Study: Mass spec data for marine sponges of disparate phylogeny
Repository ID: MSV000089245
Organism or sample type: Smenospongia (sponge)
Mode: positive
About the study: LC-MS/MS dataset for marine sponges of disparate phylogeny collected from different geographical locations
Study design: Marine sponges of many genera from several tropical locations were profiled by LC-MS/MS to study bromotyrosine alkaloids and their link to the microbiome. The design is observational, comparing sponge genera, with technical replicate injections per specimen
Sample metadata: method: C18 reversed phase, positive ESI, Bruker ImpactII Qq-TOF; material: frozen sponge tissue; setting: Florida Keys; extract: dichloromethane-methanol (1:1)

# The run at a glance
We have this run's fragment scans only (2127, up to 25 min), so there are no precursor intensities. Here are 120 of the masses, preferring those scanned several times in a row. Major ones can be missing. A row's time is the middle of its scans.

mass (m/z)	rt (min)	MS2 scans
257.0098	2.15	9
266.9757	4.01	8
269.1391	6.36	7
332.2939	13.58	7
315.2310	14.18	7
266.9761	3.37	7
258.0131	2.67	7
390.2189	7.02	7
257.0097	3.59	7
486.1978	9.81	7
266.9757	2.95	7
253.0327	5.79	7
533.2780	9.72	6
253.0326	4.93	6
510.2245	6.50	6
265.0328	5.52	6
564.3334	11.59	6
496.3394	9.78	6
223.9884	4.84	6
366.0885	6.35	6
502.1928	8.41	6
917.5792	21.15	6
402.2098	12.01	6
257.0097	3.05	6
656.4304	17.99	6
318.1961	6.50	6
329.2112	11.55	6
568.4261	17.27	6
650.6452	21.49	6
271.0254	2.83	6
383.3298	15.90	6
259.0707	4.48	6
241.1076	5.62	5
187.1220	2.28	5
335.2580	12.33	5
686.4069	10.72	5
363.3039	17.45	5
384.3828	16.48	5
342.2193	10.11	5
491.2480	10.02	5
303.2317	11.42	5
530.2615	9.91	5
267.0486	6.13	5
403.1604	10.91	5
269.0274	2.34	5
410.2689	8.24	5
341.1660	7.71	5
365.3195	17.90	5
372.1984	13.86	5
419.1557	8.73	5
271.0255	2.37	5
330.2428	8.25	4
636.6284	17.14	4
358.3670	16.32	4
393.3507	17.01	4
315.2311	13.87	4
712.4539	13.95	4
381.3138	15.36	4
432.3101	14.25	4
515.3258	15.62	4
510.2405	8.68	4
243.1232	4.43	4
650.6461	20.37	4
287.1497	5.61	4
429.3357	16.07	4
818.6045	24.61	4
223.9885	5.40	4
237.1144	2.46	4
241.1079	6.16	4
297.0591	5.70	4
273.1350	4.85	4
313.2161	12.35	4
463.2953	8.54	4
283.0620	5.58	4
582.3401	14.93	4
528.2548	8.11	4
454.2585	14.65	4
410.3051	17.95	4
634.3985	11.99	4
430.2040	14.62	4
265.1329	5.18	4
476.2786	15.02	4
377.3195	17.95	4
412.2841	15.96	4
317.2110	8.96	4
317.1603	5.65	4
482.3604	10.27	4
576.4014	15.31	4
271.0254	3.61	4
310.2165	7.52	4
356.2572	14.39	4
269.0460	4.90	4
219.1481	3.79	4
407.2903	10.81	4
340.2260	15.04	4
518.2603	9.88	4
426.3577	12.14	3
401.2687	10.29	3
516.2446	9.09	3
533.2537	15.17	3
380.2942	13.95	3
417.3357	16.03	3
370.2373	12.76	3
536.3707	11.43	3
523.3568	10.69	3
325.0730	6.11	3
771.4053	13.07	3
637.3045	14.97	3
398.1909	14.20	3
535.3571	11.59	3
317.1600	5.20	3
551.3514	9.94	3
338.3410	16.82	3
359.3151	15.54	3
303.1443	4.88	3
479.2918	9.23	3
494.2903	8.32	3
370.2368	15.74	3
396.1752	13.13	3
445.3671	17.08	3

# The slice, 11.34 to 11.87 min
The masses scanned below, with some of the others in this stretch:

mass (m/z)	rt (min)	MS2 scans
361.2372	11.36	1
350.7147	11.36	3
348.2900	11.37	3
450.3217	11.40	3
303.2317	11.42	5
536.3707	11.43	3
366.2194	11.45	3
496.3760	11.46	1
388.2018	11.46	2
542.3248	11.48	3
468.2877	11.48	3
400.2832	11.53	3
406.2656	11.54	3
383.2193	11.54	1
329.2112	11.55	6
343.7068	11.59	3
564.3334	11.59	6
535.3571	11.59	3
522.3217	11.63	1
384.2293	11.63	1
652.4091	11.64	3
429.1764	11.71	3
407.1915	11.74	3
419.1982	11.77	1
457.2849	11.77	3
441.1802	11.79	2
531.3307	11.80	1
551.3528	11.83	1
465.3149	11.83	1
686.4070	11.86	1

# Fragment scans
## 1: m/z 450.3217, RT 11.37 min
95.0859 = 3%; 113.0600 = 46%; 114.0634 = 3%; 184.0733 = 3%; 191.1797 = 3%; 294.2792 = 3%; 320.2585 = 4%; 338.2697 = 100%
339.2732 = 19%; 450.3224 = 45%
Ion formula probably C26H44NO5+.
Assigned peaks: m/z 113.0600 C6H9O2+; m/z 338.2697 C20H36NO3+; m/z 450.3224 C26H44NO5+ (precursor)

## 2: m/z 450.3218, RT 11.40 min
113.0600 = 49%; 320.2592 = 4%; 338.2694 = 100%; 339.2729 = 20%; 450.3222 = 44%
Ion formula probably C26H44NO5+.
Assigned peaks: m/z 113.0600 C6H9O2+; m/z 338.2694 C20H36NO3+; m/z 450.3222 C26H44NO5+ (precursor)

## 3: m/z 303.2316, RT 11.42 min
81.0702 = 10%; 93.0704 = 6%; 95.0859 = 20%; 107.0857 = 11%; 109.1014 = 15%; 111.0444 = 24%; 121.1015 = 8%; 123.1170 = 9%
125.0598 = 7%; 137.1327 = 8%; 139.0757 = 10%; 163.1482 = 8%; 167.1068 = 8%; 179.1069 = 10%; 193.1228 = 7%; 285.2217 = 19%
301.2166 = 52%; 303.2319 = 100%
Composition C20H31O2+; not identified further.
Assigned peaks: m/z 81.0702 C6H9+; m/z 93.0704 C7H9+; m/z 95.0859 C7H11+; m/z 107.0857 C8H11+; m/z 109.1014 C8H13+; m/z 111.0444 C6H7O2+; m/z 121.1015 C9H13+; m/z 123.1170 C9H15+; m/z 125.0598 C7H9O2+; m/z 137.1327 C10H17+; m/z 139.0757 C8H11O2+; m/z 163.1482 C12H19+; m/z 167.1068 C10H15O2+; m/z 179.1069 C11H15O2+; m/z 193.1228 C12H17O2+; m/z 285.2217 C20H29O+ loss of H2O; m/z 303.2319 C20H31O2+ (precursor)

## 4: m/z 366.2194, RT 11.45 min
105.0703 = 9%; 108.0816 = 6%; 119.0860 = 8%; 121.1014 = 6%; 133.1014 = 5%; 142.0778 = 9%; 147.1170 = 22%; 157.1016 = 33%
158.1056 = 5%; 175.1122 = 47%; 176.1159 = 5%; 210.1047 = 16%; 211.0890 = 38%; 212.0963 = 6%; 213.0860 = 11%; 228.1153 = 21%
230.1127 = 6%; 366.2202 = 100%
Small ions: 157.1016 C12H13+, 147.1170 C11H15+, 133.1014 C10H13+, 121.1014 C9H13+, 119.0860 C9H11+, 108.0816 C7H10N+, 105.0703 C8H9+.

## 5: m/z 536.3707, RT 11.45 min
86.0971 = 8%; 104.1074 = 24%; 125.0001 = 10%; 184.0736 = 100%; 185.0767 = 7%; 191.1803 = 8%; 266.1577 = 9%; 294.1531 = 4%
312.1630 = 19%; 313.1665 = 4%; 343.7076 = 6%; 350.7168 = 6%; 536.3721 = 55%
Level 3: LPC 19:1 | C27H54NO7P | [M+H]+.
Assigned peaks: m/z 86.0971 C5H12N+; m/z 104.1074 C5H14NO+; m/z 125.0001 C2H6O4P+; m/z 184.0736 C5H15NO4P+; m/z 536.3721 C27H55NO7P+ (precursor)

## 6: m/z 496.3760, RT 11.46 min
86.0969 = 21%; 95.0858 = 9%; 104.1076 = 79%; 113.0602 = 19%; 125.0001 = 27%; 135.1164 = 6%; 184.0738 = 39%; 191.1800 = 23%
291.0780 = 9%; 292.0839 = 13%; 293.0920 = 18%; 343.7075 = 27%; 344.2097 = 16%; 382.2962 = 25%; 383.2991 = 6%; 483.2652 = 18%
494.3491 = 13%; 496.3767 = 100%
A weak lead: LPC O-17:0, C25H54NO6P, [M+H]+.
Assigned peaks: m/z 86.0969 C5H12N+; m/z 95.0858 C7H11+; m/z 104.1076 C5H14NO+; m/z 113.0602 C6H9O2+; m/z 125.0001 C2H6O4P+; m/z 135.1164 C10H15+; m/z 184.0738 C5H15NO4P+; m/z 496.3767 C25H55NO6P+ (precursor)

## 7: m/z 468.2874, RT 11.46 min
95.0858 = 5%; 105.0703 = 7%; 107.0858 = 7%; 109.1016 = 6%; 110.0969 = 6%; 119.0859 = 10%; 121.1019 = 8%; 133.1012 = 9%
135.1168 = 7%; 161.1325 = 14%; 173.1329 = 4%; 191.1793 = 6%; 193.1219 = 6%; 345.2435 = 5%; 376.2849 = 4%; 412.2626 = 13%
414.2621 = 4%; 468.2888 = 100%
Ion formula probably C30H39NNaO2+. Another ion of the same compound would help confirm this.
Assigned peaks: m/z 95.0858 C7H11+; m/z 105.0703 C8H9+; m/z 107.0858 C8H11+; m/z 109.1016 C8H13+; m/z 110.0969 C7H12N+; m/z 119.0859 C9H11+; m/z 121.1019 C9H13+; m/z 133.1012 C10H13+; m/z 135.1168 C10H15+; m/z 161.1325 C12H17+; m/z 173.1329 C13H17+; m/z 193.1219 C12H17O2+; m/z 468.2888 C30H39NNaO2+ (precursor)

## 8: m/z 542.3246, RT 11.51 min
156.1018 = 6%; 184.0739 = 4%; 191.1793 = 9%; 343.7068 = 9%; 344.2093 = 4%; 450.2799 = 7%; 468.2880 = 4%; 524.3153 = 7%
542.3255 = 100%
Composition C28H49NO7P+; not identified further. Class: Glycerophospholipids. A better scan would help confirm this.
Assigned peaks: m/z 156.1018 C8H14NO2+; m/z 184.0739 C5H15NO4P+; m/z 450.2799 C25H41NO4P+ loss of C3H8O3; m/z 468.2880 C25H43NO5P+ loss of C3H6O2; m/z 524.3153 C28H47NO6P+ loss of H2O; m/z 542.3255 C28H49NO7P+ (precursor)

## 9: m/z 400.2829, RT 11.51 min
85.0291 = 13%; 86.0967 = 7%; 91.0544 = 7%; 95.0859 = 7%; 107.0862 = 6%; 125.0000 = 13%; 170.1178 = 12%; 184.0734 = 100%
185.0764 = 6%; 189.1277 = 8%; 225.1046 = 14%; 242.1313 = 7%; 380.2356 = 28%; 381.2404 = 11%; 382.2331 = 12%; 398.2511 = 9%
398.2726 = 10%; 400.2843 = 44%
Small ions: 107.0862 C8H11+, 95.0859 C7H11+, 91.0544 C7H7+, 86.0967 C5H12N+, 85.0291 C4H5O2+.

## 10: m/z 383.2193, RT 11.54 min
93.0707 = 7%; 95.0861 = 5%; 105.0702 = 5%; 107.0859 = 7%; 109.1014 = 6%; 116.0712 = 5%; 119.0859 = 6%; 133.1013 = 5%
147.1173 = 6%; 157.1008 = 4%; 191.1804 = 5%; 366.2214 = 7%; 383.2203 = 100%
Ion formula probably C22H32NaO4+. A better scan would help confirm this.
Assigned peaks: m/z 93.0707 C7H9+; m/z 95.0861 C7H11+; m/z 105.0702 C8H9+; m/z 107.0859 C8H11+; m/z 109.1014 C8H13+; m/z 119.0859 C9H11+; m/z 133.1013 C10H13+; m/z 147.1173 C11H15+; m/z 157.1008 C12H13+; m/z 383.2203 C22H32NaO4+ (precursor)

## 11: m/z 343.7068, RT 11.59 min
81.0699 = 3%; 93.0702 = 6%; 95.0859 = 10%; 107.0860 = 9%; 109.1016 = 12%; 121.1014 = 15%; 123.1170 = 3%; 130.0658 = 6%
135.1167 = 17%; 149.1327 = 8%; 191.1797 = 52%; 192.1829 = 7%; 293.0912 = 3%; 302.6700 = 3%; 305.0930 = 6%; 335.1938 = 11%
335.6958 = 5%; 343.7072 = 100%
Small ions: 135.1167 C10H15+, 130.0658 C9H8N+, 123.1170 C9H15+, 121.1014 C9H13+, 109.1016 C8H13+, 107.0860 C8H11+, 95.0859 C7H11+, 93.0702 C7H9+, 81.0699 C6H9+.

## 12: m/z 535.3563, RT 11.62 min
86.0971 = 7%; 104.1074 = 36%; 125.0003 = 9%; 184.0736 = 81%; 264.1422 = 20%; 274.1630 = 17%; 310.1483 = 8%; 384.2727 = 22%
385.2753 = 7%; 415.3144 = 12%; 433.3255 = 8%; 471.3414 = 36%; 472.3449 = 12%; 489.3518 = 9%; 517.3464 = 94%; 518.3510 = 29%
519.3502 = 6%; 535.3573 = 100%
Tentative formulas, best first: C30H51N2O4S+, score 0.71. The first would be C30H50N2O4S as [M+H]+. Under C30H51N2O4S+: fragments: 517.3464 C30H49N2O3S+, 489.3518 C29H49N2O2S+, 471.3414 C29H47N2OS+, 433.3255 C26H45N2OS+, 415.3144 C26H43N2S+, 384.2727 C25H38NS+, 310.1483 C16H24NO3S+, 274.1630 C17H24NS+, 264.1422 C15H22NOS+, 104.1074 C5H14NO+, 86.0971 C5H12N+. Losses from the precursor: H2O to 517.3464, CH2O2 + H2O to 471.3414.

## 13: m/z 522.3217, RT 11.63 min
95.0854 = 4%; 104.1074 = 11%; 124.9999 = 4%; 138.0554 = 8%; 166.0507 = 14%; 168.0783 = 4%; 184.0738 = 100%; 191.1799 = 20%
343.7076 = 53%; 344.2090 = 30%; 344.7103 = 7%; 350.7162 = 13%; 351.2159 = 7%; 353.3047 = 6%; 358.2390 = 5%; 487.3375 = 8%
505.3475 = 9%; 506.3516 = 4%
Small ions: 138.0554 C7H8NO2+, 104.1074 C5H14NO+.

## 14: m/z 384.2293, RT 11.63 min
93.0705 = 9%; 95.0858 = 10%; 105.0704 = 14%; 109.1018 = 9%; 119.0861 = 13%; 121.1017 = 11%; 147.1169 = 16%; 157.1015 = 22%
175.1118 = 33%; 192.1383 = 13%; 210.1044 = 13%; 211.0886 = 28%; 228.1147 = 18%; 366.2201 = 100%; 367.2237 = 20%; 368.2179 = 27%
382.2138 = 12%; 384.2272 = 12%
Ion formula probably C21H35ClNO3+.
Assigned peaks: m/z 93.0705 C7H9+; m/z 95.0858 C7H11+; m/z 105.0704 C8H9+; m/z 109.1018 C8H13+; m/z 119.0861 C9H11+; m/z 121.1017 C9H13+; m/z 147.1169 C11H15+; m/z 157.1015 C12H13+; m/z 175.1118 C12H15O+; m/z 192.1383 C12H18NO+; m/z 210.1044 C12H17ClN+; m/z 211.0886 C12H16ClO+; m/z 228.1147 C12H19ClNO+; m/z 366.2201 C21H33ClNO2+ loss of H2O; m/z 384.2272 C21H35ClNO3+ (precursor)
Chance of each structure for C21H34ClNO3 [M+H]+: CC(C)(C)C=CCCC(=O)NCCC(=CCl)C1C(=O)C(C)(C)CCC1O (in silico) 0.10; other 0.90

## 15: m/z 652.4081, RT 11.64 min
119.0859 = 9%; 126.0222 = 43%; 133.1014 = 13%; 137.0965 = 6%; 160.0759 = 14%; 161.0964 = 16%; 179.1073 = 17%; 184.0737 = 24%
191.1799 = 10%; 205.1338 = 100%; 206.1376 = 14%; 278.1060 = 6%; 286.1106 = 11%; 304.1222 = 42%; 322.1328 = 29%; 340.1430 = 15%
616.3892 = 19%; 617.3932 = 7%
Losses from the precursor: 2 H2O to 616.3892. Small ions: 133.1014 C10H13+, 119.0859 C9H11+.

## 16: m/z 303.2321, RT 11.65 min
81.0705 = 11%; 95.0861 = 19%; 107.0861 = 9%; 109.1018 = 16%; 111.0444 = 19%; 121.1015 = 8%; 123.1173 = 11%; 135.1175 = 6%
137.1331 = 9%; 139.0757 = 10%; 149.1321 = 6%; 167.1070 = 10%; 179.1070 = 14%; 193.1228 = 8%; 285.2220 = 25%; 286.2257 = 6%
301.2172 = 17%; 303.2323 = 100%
Likely formula C20H30O2 ([M+H]+, ion C20H31O2+).
Assigned peaks: m/z 81.0705 C6H9+; m/z 95.0861 C7H11+; m/z 107.0861 C8H11+; m/z 109.1018 C8H13+; m/z 111.0444 C6H7O2+; m/z 121.1015 C9H13+; m/z 123.1173 C9H15+; m/z 135.1175 C10H15+; m/z 137.1331 C10H17+; m/z 139.0757 C8H11O2+; m/z 149.1321 C11H17+; m/z 167.1070 C10H15O2+; m/z 179.1070 C11H15O2+; m/z 193.1228 C12H17O2+; m/z 285.2220 C20H29O+ loss of H2O; m/z 303.2323 C20H31O2+ (precursor)

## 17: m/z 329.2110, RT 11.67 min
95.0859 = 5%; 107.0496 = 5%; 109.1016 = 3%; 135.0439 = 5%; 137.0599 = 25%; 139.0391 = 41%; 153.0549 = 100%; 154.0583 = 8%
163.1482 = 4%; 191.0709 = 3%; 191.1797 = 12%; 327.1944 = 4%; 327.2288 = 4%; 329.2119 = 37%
Composition C21H29O3+; not identified further.
Assigned peaks: m/z 95.0859 C7H11+; m/z 107.0496 C7H7O+; m/z 135.0439 C8H7O2+; m/z 137.0599 C8H9O2+; m/z 139.0391 C7H7O3+; m/z 153.0549 C8H9O3+; m/z 163.1482 C12H19+; m/z 329.2119 C21H29O3+ (precursor)

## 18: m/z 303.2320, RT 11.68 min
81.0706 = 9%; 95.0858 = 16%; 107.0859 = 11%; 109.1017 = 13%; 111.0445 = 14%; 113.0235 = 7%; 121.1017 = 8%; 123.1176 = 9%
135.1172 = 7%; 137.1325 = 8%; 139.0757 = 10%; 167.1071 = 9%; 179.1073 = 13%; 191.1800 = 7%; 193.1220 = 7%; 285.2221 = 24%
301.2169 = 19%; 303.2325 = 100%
Likely formula C20H30O2 ([M+H]+, ion C20H31O2+).
Assigned peaks: m/z 81.0706 C6H9+; m/z 95.0858 C7H11+; m/z 107.0859 C8H11+; m/z 109.1017 C8H13+; m/z 111.0445 C6H7O2+; m/z 121.1017 C9H13+; m/z 123.1176 C9H15+; m/z 135.1172 C10H15+; m/z 137.1325 C10H17+; m/z 139.0757 C8H11O2+; m/z 167.1071 C10H15O2+; m/z 179.1073 C11H15O2+; m/z 193.1220 C12H17O2+; m/z 285.2221 C20H29O+ loss of H2O; m/z 303.2325 C20H31O2+ (precursor)

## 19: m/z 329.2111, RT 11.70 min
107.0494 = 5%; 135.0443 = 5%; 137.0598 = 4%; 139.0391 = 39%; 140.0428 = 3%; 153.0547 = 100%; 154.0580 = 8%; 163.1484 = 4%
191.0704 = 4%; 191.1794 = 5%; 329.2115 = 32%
Likely formula C21H28O3 ([M+H]+, ion C21H29O3+).
Assigned peaks: m/z 107.0494 C7H7O+; m/z 135.0443 C8H7O2+; m/z 137.0598 C8H9O2+; m/z 139.0391 C7H7O3+; m/z 153.0547 C8H9O3+; m/z 329.2115 C21H29O3+ (precursor)

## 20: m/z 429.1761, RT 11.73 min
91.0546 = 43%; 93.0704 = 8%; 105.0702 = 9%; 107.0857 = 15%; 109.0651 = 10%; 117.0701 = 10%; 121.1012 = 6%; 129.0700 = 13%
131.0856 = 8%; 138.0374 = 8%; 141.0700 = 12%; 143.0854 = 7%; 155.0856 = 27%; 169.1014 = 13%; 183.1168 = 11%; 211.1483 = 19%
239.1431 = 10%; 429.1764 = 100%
Tentative formulas, best first: C20H29O10+, score 0.47; C21H25N4O6+, score 0.16. Losses from the precursor: C12H20O10 to 105.0702. Small ions: 169.1014 C13H13+, 155.0856 C12H11+, 143.0854 C11H11+, 141.0700 C11H9+, 131.0856 C10H11+, 129.0700 C10H9+, 121.1012 C9H13+, 117.0701 C9H9+, 107.0857 C8H11+, 105.0702 C8H9+, 93.0704 C7H9+, 91.0546 C7H7+.

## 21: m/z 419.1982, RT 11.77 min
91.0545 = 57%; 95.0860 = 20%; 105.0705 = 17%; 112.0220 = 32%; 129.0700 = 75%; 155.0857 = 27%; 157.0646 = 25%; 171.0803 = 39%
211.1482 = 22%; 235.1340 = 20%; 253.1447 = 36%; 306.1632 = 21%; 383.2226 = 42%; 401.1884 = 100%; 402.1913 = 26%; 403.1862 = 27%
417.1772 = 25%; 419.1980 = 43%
Tentative formulas, best first: C23H29F2N2OS+, score 0.67; C25H27N2O4+, score 0.17; C22H31N2O4S+, score 0.14. The first would be C23H28F2N2OS as [M+H]+. Under C23H29F2N2OS+: assigned product ions: 401.1884 C23H27F2N2S+, 306.1632 C21H21FN+, 253.1447 C12H23F2OS+, 235.1340 C12H21F2S+, 171.0803 C12H11O+, 157.0646 C11H9O+, 95.0860 C7H11+. Losses from the precursor: H2O to 401.1884.

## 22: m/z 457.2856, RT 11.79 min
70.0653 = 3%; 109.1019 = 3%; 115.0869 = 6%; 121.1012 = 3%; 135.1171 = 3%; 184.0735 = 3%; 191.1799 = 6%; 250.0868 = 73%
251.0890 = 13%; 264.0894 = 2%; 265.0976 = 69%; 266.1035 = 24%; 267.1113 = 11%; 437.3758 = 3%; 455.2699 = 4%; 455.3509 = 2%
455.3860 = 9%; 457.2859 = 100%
Ion formula probably C30H37N2O2+.
Assigned peaks: m/z 109.1019 C8H13+; m/z 115.0869 C5H11N2O+; m/z 250.0868 C16H12NO2+; m/z 265.0976 C16H13N2O2+; m/z 267.1113 C16H15N2O2+; m/z 457.2859 C30H37N2O2+ (precursor)
Chance of each structure for C30H36N2O2 [M+H]+: CCN(CC)Cc1cc2ccccc2c(-c2c(O)c(CN(CC)CC)cc3ccccc23)c1O 0.16; CC(C)N(Cc1cc2ccccc2c(-c2c(O)c(CN(C)C)cc3ccccc23)c1O)C(C)C 0.04; other 0.80

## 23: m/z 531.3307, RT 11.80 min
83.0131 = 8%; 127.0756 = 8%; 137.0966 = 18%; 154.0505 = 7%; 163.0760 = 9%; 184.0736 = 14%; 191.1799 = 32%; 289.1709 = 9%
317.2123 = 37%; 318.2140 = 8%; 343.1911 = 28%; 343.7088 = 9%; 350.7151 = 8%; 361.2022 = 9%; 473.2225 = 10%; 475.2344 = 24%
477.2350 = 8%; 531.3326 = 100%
Small ions: 154.0505 C7H8NO3+, 137.0966 C9H13O+, 83.0131 C4H3O2+.

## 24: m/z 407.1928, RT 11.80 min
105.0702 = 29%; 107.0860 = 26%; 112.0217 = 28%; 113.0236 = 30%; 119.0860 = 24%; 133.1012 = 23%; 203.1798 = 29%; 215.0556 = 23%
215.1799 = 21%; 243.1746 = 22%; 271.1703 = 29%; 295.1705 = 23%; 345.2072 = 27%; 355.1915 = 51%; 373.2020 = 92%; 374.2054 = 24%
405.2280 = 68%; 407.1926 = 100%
Small ions: 133.1012 C10H13+, 119.0860 C9H11+, 113.0236 C5H5O3+, 107.0860 C8H11+, 105.0702 C8H9+.

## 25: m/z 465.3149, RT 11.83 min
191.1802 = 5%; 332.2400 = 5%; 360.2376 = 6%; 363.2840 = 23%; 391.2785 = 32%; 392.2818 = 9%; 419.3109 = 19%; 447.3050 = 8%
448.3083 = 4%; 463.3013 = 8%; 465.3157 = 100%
Tentative formulas, best first: C26H45N2O3S+, score 0.69. The first would be C26H44N2O3S as [M+H]+. Under C26H45N2O3S+: fragment formulas: 447.3050 C26H43N2O2S+, 419.3109 C25H43N2OS+, 391.2785 C23H39N2OS+, 363.2840 C22H39N2S+, 360.2376 C22H34NOS+, 332.2400 C21H34NS+. Losses from the precursor: H2O to 447.3050, CH2O2 to 419.3109.

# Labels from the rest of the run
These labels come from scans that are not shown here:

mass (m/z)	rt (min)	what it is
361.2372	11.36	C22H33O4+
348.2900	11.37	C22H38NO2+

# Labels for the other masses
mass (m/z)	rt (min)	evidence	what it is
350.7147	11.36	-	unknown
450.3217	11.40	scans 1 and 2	tentatively C26H44NO5+
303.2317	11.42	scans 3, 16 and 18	probably C20H30O2 [M+H]+
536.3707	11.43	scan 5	LPC 19:1, C27H54NO7P [M+H]+
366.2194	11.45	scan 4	unknown
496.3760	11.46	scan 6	tentatively LPC O-17:0, C25H54NO6P [M+H]+
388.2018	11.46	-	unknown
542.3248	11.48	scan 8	probably C28H49NO7P+
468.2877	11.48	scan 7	tentatively C30H39NNaO2+
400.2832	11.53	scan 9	unknown
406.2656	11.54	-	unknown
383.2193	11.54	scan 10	tentatively C22H32NaO4+
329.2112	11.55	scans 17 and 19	probably C21H28O3 [M+H]+
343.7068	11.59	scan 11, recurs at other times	unknown (perhaps background, or a peak's tail)
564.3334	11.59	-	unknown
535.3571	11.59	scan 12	unknown
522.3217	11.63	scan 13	unknown
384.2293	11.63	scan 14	tentatively C21H35ClNO3+
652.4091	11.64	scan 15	unknown
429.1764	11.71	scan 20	unknown
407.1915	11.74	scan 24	unknown
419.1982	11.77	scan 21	unknown
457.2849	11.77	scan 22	tentatively C30H37N2O2+
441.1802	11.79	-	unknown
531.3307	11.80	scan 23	unknown
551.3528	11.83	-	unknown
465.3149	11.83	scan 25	unknown
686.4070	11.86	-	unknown